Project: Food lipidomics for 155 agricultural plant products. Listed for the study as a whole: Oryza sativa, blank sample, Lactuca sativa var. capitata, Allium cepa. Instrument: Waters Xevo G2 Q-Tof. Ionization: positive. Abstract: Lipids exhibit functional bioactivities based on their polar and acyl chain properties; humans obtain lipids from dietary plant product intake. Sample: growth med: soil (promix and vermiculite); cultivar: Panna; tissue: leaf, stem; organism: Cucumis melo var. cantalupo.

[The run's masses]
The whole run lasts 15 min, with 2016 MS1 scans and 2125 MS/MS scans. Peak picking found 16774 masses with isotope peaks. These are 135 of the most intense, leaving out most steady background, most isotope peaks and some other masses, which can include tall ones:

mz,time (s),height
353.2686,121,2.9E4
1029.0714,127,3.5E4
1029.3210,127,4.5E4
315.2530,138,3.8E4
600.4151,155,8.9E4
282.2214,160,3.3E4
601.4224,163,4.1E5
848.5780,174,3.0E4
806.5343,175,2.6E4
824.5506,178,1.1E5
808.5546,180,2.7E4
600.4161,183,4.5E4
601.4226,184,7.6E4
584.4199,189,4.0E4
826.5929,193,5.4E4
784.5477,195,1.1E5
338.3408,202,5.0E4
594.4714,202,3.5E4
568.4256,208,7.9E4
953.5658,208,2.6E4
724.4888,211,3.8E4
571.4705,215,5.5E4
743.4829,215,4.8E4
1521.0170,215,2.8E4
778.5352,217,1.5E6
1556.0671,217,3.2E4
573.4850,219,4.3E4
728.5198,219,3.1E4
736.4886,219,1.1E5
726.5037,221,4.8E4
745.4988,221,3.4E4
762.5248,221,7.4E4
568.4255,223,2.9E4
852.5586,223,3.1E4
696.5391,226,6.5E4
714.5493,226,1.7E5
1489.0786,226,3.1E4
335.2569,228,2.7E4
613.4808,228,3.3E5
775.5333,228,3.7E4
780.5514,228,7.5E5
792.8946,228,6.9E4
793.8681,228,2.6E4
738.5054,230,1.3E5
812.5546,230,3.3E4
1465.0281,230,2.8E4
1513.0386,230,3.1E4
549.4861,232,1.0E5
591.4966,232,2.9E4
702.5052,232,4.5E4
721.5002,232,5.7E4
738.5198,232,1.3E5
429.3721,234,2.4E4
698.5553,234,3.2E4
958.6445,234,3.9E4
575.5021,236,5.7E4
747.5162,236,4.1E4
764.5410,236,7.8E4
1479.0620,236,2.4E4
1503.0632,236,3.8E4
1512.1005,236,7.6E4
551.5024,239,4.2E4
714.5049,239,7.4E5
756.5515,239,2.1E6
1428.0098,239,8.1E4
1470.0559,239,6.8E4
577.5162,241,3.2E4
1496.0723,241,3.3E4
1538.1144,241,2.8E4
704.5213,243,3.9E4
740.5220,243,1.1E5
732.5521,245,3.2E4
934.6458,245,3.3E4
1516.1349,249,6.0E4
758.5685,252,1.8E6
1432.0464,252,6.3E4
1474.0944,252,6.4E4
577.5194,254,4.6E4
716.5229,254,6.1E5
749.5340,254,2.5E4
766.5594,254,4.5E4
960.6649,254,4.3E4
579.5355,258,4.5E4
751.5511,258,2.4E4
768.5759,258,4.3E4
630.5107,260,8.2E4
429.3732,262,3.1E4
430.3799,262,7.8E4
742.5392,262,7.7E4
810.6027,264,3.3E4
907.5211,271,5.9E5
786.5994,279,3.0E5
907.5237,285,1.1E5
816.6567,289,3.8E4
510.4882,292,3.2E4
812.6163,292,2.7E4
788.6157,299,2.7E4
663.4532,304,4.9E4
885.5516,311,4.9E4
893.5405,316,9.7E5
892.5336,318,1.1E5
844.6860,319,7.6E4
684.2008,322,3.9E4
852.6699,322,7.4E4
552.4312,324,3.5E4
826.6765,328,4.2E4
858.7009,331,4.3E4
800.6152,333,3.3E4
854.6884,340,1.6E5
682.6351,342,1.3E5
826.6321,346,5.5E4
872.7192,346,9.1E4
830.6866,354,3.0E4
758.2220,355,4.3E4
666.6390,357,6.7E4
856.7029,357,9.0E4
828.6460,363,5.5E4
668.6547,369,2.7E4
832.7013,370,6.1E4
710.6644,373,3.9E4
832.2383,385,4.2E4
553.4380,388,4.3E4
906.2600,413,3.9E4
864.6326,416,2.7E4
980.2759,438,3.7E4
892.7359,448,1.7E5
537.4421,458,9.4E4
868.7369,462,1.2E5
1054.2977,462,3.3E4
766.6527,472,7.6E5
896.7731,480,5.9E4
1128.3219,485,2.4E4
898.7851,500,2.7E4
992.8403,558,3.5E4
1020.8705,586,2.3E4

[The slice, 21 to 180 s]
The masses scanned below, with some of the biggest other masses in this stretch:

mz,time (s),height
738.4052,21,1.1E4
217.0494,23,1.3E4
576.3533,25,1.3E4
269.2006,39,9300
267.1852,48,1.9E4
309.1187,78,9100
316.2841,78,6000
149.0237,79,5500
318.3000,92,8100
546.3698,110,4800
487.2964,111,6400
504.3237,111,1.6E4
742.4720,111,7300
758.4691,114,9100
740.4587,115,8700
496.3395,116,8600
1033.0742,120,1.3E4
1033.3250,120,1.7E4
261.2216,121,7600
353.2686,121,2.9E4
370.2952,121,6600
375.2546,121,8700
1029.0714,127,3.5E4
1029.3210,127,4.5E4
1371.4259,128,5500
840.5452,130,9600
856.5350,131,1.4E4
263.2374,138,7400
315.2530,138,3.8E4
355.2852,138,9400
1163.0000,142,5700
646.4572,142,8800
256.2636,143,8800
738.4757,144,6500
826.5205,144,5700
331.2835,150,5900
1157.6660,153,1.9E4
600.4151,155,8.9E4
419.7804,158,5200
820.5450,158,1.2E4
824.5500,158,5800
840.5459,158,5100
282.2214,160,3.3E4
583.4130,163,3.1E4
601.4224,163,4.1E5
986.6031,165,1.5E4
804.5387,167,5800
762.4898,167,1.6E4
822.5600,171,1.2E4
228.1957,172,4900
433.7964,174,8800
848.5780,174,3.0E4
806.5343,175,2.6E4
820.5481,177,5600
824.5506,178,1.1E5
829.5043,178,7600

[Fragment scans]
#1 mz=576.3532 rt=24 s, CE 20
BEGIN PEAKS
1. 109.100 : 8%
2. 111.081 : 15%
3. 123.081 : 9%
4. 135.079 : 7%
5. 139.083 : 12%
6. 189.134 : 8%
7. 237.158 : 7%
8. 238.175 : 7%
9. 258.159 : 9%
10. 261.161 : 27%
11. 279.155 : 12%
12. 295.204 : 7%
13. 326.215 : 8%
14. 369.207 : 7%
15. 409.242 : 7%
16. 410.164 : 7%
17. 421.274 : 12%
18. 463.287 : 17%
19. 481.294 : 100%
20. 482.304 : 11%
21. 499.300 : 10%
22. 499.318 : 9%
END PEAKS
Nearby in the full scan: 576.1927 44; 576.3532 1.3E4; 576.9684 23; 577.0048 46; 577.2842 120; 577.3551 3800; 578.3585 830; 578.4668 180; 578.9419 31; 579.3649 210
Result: Best ion formula, uncertain: C32H50NO8+. Confidence 0.57.
Assigned peaks:
  499.300 C30H43O6+ loss of C2H7NO2
  481.294 C30H41O5+
  463.287 C30H39O4+
  369.207 C23H29O4+
  295.204 C21H27O+
  135.079 C9H11O+
  123.081 C8H11O+
  111.081 C7H11O+
  109.100 C8H13+

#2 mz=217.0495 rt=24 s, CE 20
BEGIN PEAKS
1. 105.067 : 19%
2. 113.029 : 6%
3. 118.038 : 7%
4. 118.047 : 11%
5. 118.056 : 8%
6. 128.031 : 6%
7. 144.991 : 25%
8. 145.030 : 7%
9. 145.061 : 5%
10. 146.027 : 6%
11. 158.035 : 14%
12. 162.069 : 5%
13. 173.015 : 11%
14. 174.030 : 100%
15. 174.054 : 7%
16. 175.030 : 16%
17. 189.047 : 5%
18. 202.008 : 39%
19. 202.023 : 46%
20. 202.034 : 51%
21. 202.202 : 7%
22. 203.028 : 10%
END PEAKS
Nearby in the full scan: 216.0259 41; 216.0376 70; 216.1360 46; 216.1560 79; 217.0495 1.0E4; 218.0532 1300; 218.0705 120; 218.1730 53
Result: Best ion formula, uncertain: C12H9O4+. Some main peaks are unassigned, so the spectrum may be mixed.

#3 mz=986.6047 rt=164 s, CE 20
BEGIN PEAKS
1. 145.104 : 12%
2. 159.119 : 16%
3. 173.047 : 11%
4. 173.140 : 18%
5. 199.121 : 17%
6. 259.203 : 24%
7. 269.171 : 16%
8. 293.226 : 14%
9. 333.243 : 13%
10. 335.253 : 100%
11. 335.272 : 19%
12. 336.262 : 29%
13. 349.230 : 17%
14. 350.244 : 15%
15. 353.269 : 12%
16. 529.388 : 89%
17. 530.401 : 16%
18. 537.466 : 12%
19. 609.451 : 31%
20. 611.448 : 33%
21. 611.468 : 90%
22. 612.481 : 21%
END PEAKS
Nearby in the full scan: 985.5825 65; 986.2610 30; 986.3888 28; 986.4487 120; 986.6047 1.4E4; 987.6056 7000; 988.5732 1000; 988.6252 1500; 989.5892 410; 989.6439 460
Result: No annotation.

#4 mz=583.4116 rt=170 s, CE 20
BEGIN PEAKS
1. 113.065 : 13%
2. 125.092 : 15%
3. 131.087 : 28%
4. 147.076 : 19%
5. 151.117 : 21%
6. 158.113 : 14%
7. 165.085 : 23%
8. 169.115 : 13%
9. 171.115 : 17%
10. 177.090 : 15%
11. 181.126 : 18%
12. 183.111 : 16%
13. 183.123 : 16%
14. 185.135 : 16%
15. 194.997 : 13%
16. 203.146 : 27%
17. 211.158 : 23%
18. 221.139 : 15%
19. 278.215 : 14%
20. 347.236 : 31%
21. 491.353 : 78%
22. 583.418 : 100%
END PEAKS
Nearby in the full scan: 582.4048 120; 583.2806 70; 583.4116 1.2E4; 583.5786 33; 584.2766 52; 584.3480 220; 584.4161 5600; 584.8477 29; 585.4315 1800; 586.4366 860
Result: Best ion formula, uncertain: C40H55O3+. This scan alone may not settle the call.

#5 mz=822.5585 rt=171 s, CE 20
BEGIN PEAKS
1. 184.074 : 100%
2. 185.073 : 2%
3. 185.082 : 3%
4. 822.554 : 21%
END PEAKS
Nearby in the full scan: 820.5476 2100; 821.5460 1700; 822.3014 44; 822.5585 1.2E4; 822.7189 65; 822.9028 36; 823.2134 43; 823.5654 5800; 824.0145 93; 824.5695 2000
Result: Likely the lipid PC 38:6;O (C46H80NO9P, [M+H]+). Confidence 0.89.

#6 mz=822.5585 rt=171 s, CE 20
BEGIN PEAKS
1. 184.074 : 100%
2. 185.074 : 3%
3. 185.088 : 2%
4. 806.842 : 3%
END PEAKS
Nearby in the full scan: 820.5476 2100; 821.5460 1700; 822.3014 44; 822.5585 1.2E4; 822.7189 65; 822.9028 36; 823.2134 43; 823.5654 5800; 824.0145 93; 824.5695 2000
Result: Likely the lipid PC 38:6;O (C46H80NO9P, [M+H]+). Confidence 0.88.

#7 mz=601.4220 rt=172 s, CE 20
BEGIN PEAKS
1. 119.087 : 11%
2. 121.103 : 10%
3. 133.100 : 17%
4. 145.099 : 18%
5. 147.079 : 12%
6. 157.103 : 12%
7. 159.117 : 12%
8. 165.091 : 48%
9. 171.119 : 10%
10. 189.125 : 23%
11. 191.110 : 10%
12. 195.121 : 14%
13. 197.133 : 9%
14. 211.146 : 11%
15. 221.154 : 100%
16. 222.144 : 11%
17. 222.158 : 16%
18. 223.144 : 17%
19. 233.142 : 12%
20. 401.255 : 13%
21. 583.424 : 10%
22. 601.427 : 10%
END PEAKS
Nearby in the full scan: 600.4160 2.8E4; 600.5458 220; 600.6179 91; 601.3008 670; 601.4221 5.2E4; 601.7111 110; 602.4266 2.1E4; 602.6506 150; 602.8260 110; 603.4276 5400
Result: The ion is C40H57O4+. Confidence 0.97. Class: Prenol lipids. This scan alone may not settle the call.
Assigned peaks:
  601.427 C40H57O4+ (precursor)
  221.154 C14H21O2+
  197.133 C15H17+
  165.091 C10H13O2+
  159.117 C12H15+
  157.103 C12H13+
  147.079 C10H11O+
  133.100 C10H13+
  121.103 C9H13+
  119.087 C9H11+

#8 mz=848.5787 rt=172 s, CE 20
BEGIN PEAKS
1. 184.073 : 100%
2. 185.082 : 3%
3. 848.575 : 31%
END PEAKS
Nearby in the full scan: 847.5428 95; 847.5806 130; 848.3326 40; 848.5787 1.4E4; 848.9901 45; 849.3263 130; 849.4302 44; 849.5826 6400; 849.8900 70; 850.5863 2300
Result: C48H83NO9P+; most likely C48H82NO9P as [M+H]+. No structure assigned. Confidence 0.81.
Assigned peaks:
  848.575 C48H83NO9P+ (precursor)
  184.073 C5H15NO4P+

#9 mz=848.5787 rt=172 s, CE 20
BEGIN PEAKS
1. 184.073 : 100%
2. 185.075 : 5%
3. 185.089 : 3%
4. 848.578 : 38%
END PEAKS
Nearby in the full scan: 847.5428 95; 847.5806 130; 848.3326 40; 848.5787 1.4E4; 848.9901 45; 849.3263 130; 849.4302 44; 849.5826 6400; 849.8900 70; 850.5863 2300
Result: Likely the lipid PC 40:7;O (C48H82NO9P, [M+H]+). Confidence 0.90.
Assigned peaks:
  848.578 C48H83NO9P+ (precursor)
  184.073 C5H15NO4P+

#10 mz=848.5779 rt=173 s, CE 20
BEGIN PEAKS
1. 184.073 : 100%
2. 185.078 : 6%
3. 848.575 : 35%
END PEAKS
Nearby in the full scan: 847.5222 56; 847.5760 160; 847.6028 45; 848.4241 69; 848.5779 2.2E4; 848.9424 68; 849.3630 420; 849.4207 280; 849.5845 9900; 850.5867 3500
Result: Likely the lipid PC 40:7;O (C48H82NO9P, [M+H]+). Confidence 0.90.
Assigned peaks:
  848.575 C48H83NO9P+ (precursor)
  184.073 C5H15NO4P+

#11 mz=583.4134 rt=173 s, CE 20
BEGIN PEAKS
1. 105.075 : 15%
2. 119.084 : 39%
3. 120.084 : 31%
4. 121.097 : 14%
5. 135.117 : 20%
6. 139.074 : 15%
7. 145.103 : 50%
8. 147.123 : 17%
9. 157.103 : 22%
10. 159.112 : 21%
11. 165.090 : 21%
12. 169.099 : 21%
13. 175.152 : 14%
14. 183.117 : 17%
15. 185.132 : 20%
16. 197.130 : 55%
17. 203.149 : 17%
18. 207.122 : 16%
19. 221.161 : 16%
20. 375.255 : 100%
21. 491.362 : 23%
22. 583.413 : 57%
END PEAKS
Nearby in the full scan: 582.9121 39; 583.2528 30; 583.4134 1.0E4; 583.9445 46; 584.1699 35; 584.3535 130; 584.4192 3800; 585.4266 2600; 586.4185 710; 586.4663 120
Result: Best ion formula, uncertain: C40H55O3+. Some main peaks are unassigned, so the spectrum may be mixed.

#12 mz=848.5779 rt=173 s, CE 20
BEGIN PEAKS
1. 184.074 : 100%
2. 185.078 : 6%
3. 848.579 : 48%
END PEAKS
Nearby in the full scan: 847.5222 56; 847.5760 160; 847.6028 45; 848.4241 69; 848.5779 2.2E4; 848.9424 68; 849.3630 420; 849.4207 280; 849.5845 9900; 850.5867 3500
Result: Likely the lipid PC 40:7;O (C48H82NO9P, [M+H]+). Confidence 0.90.
Assigned peaks:
  848.579 C48H83NO9P+ (precursor)
  184.074 C5H15NO4P+

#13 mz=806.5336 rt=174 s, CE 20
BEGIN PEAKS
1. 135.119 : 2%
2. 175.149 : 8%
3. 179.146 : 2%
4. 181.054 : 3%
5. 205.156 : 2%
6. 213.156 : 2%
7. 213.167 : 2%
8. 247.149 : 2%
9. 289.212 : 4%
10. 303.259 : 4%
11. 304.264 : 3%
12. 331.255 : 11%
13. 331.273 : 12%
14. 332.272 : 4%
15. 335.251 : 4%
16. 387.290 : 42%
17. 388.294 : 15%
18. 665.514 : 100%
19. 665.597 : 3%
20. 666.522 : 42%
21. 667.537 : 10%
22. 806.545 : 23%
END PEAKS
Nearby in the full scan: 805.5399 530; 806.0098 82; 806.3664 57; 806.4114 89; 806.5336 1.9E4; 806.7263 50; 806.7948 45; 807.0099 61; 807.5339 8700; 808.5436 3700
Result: C45H77NO9P+; most likely C45H76NO9P as [M+H]+. No structure assigned. Confidence 0.75.
Assigned peaks:
  666.522 C39H73NO5P+ loss of C6H4O4
  665.514 C43H69O5+ loss of C2H8NO4P
  387.290 C25H39O3+
  175.149 C13H19+

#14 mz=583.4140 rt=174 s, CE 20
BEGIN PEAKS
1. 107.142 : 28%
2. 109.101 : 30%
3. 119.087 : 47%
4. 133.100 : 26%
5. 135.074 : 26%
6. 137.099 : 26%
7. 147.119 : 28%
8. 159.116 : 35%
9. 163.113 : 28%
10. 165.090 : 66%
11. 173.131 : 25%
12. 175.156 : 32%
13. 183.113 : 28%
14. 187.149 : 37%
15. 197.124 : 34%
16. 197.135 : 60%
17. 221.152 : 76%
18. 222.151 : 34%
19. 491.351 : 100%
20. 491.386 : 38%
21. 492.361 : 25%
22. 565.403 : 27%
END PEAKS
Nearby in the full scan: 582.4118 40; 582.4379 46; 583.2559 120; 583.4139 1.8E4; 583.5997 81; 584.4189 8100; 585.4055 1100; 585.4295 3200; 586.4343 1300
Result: Best ion formula, uncertain: C40H55O3+. This scan alone may not settle the call.

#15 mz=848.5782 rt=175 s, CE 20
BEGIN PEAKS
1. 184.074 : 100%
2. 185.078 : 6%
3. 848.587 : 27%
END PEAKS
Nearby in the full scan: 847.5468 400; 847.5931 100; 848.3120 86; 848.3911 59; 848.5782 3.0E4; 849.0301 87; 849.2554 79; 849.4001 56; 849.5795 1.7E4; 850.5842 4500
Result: Likely the lipid PC 40:7;O (C48H82NO9P, [M+H]+). Confidence 0.90.

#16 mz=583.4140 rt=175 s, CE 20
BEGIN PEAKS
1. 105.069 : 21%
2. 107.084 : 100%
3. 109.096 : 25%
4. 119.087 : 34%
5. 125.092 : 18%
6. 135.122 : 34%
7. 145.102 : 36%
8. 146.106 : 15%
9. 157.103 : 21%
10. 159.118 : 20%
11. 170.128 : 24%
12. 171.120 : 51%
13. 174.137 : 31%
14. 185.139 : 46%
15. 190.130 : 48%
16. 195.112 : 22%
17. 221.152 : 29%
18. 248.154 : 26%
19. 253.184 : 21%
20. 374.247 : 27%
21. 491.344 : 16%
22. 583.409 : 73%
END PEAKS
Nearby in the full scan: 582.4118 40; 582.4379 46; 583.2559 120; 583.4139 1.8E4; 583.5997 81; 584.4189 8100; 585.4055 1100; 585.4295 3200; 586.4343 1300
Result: Best ion formula, uncertain: C40H55O3+. This scan alone may not settle the call.

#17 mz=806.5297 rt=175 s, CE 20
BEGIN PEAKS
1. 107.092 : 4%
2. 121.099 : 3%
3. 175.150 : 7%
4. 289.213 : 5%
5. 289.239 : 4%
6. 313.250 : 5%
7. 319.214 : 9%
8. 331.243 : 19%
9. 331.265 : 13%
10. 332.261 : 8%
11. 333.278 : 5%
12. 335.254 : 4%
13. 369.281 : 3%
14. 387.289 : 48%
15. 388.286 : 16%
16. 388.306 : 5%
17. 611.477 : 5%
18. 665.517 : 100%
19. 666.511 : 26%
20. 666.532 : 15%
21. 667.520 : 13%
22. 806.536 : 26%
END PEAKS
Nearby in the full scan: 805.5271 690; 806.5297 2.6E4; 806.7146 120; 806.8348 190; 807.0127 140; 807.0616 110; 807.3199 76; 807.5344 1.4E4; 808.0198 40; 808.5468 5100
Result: C45H77NO9P+; most likely C45H76NO9P as [M+H]+. No structure assigned. Confidence 0.74.
Assigned peaks:
  806.536 C45H77NO9P+ (precursor)
  665.517 C43H69O5+ loss of C2H8NO4P
  388.306 C21H42NO5+
  388.286 C24H38NO3+
  387.289 C25H39O3+
  333.278 C22H37O2+
  332.261 C21H34NO2+
  331.265 C22H35O2+
  313.250 C22H33O+
  289.239 C16H33O4+
  289.213 C19H29O2+
  175.150 C13H19+

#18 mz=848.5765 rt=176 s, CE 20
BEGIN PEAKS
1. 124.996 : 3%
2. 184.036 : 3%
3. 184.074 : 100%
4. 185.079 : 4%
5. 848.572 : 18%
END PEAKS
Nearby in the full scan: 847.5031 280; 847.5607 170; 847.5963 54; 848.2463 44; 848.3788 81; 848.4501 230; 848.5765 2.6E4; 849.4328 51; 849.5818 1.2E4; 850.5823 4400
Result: Likely the lipid PC 40:7;O (C48H82NO9P, [M+H]+). This scan alone may not settle the call. Confidence 0.84.

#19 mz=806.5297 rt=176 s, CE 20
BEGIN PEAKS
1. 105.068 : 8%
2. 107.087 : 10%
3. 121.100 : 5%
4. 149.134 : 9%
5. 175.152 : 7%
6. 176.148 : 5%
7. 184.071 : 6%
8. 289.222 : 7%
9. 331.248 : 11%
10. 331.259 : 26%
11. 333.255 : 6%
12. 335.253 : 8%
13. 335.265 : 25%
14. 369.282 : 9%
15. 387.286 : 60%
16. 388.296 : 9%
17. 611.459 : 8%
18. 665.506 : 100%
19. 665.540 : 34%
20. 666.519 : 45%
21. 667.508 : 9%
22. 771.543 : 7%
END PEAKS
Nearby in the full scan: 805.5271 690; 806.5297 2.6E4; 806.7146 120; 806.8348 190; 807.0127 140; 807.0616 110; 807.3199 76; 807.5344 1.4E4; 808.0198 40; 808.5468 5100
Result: Best ion formula, uncertain: C45H77NO9P+. Confidence 0.78.
Assigned peaks:
  666.519 C39H73NO5P+ loss of C6H4O4
  387.286 C25H39O3+
  369.282 C25H37O2+
  331.248 C18H35O5+
  149.134 C11H17+
  121.100 C9H13+
  107.087 C8H11+

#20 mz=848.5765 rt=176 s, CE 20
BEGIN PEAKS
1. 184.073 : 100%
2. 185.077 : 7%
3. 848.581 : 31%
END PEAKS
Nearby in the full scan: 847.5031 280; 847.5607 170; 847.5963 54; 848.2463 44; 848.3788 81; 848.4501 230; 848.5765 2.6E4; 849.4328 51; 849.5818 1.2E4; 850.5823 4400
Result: Likely the lipid PC 40:7;O (C48H82NO9P, [M+H]+). Confidence 0.90.
Assigned peaks:
  848.581 C48H83NO9P+ (precursor)
  184.073 C5H15NO4P+

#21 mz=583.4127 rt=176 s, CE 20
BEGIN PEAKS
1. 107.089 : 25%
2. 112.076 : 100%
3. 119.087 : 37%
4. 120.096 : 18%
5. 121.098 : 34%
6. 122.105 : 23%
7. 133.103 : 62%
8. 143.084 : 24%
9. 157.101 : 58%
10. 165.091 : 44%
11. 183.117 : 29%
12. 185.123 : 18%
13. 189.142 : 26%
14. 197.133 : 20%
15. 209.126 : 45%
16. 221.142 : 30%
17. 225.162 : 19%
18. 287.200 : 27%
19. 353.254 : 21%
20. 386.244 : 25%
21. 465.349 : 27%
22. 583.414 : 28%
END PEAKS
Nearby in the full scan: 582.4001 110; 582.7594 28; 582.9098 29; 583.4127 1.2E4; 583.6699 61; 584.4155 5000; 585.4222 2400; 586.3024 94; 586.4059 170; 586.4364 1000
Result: Best ion formula, uncertain: C40H55O3+. This scan alone may not settle the call.

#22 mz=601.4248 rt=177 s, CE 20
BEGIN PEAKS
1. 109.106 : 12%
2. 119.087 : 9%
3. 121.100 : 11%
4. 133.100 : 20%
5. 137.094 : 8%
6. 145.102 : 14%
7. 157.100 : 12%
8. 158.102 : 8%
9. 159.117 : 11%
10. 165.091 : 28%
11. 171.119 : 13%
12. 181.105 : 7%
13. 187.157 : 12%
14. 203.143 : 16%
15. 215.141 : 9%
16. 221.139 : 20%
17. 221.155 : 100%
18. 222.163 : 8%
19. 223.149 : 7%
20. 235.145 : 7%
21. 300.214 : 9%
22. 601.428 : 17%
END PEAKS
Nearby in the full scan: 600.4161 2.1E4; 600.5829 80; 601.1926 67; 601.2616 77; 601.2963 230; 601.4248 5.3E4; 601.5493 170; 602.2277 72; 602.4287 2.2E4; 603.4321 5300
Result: Best ion formula, uncertain: C40H57O4+. Confidence 0.68.
Structure candidates for C40H56O4 [M+H]+, most likely first:
  0.25 9'-cis-neoxanthin, CC(C=C=C1C(C)(C)CC(O)CC1(C)O)=CC=CC(C)=CC=CC=C(C)C=CC=C(C)C=CC12OC1(C)CC(O)CC2(C)C
  0.04 luteoxanthin, CC(C=CC=C(C)C=CC12OC1(C)CC(O)CC2(C)C)=CC=CC=C(C)C=CC=C(C)C1C=C2C(C)(C)CC(O)CC2(C)O1
  0.71 not listed
Assigned peaks:
  601.428 C40H57O4+ (precursor)
  223.149 C17H19+
  221.155 C14H21O2+
  215.141 C15H19O+
  203.143 C14H19O+
  165.091 C10H13O2+
  159.117 C12H15+
  157.100 C12H13+
  145.102 C11H13+
  137.094 C9H13O+
  133.100 C10H13+
  121.100 C9H13+
  119.087 C9H11+

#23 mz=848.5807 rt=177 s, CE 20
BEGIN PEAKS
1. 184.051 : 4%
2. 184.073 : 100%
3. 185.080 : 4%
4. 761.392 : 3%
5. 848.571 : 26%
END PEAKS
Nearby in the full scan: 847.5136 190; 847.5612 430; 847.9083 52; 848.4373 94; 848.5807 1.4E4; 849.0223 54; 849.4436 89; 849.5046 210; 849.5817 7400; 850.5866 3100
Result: Likely the lipid PC 40:7;O (C48H82NO9P, [M+H]+). Confidence 0.90.
Assigned peaks:
  848.571 C48H83NO9P+ (precursor)
  185.080 C9H13O4+
  184.073 C5H15NO4P+

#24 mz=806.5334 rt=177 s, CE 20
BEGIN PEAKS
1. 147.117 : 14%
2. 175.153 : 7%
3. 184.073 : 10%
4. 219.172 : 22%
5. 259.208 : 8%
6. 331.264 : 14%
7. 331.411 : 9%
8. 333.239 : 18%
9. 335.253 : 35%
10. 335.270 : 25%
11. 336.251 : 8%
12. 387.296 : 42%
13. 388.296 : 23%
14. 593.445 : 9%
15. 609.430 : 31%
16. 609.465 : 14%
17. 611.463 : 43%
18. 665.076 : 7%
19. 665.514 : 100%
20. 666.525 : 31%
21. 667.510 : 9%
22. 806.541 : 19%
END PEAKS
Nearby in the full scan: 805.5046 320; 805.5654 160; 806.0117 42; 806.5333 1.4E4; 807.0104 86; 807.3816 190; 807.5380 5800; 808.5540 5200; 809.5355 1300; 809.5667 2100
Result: Best ion formula, uncertain: C45H77NO9P+. Confidence 0.83. Class: Glycerophospholipids.
Assigned peaks:
  806.541 C45H77NO9P+ (precursor)
  665.514 C43H69O5+ loss of C2H8NO4P
  331.264 C22H35O2+
  259.208 C18H27O+
  219.172 C15H23O+
  184.073 C5H15NO4P+
  147.117 C11H15+

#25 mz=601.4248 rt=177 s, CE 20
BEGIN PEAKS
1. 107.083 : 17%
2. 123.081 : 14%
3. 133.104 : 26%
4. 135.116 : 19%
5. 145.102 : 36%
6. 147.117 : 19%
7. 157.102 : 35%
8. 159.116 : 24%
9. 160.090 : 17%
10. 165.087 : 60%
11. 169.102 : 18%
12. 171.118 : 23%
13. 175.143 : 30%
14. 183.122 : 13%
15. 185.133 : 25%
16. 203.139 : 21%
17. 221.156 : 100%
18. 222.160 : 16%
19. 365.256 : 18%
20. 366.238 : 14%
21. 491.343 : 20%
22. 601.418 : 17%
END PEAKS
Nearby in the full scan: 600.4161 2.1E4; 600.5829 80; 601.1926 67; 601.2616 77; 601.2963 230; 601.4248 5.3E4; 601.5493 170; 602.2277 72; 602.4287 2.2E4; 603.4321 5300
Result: The ion is C40H57O4+. This scan alone may not settle the call. Confidence 0.91.
Assigned peaks:
  221.156 C14H21O2+
  185.133 C14H17+
  171.118 C13H15+
  169.102 C13H13+
  159.116 C12H15+
  157.102 C12H13+
  147.117 C11H15+
  145.102 C11H13+
  135.116 C10H15+
  123.081 C8H11O+

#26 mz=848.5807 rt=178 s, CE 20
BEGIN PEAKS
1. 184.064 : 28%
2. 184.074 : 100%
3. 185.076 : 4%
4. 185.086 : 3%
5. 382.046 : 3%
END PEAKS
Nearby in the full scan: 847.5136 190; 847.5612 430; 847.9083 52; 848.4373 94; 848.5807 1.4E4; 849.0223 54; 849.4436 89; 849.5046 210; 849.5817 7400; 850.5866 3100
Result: Likely the lipid PC 40:7;O (C48H82NO9P, [M+H]+). This scan alone may not settle the call. Confidence 0.84.

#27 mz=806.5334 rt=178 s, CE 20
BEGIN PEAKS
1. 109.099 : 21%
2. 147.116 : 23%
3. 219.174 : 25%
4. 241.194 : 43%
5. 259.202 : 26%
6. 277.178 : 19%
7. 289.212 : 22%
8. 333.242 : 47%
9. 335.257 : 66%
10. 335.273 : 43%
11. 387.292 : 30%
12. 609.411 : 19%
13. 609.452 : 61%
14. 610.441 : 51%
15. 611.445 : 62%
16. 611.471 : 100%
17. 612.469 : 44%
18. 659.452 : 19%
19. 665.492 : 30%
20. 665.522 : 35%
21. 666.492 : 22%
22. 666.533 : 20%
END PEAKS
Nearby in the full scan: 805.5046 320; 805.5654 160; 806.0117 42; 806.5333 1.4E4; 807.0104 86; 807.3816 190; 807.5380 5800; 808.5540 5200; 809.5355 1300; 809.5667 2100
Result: Best ion formula, uncertain: C45H77NO9P+. This scan alone may not settle the call. Confidence 0.80.
Assigned peaks:
  387.292 C25H39O3+
  335.257 C21H35O3+
  333.242 C21H33O3+
  277.178 C17H25O3+
  241.194 C18H25+
  219.174 C15H23O+
  147.116 C11H15+

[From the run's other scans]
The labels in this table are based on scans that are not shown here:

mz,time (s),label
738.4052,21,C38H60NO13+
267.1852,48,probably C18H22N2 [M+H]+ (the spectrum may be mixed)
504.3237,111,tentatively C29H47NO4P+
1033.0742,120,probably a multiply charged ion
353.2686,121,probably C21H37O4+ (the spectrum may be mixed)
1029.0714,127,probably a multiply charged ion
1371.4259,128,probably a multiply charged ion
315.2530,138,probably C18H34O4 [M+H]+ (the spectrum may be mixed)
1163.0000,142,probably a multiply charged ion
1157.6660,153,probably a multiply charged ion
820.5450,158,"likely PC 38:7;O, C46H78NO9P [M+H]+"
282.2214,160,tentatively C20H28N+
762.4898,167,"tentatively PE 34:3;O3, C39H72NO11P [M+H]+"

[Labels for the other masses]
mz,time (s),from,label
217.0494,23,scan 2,tentatively C12H9O4+ (the spectrum may be mixed)
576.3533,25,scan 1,tentatively C32H50NO8+
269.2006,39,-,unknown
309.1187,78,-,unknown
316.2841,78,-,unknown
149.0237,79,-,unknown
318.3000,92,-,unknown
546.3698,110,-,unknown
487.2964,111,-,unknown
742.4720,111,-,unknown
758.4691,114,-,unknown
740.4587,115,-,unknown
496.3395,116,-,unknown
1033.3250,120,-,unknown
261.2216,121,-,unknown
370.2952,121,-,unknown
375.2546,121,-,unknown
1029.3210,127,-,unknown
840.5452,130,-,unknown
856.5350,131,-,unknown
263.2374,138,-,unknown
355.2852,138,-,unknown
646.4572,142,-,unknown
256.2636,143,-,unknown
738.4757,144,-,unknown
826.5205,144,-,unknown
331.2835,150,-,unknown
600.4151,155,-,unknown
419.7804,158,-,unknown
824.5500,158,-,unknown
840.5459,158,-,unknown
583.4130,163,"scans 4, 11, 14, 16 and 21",tentatively C40H55O3+
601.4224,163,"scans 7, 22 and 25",probably C40H57O4+
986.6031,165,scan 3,unknown
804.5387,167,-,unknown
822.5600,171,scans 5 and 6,"likely PC 38:6;O, C46H80NO9P [M+H]+"
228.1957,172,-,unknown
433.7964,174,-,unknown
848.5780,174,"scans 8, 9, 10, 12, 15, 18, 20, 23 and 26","likely PC 40:7;O, C48H82NO9P [M+H]+"
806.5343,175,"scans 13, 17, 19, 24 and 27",probably C45H76NO9P [M+H]+
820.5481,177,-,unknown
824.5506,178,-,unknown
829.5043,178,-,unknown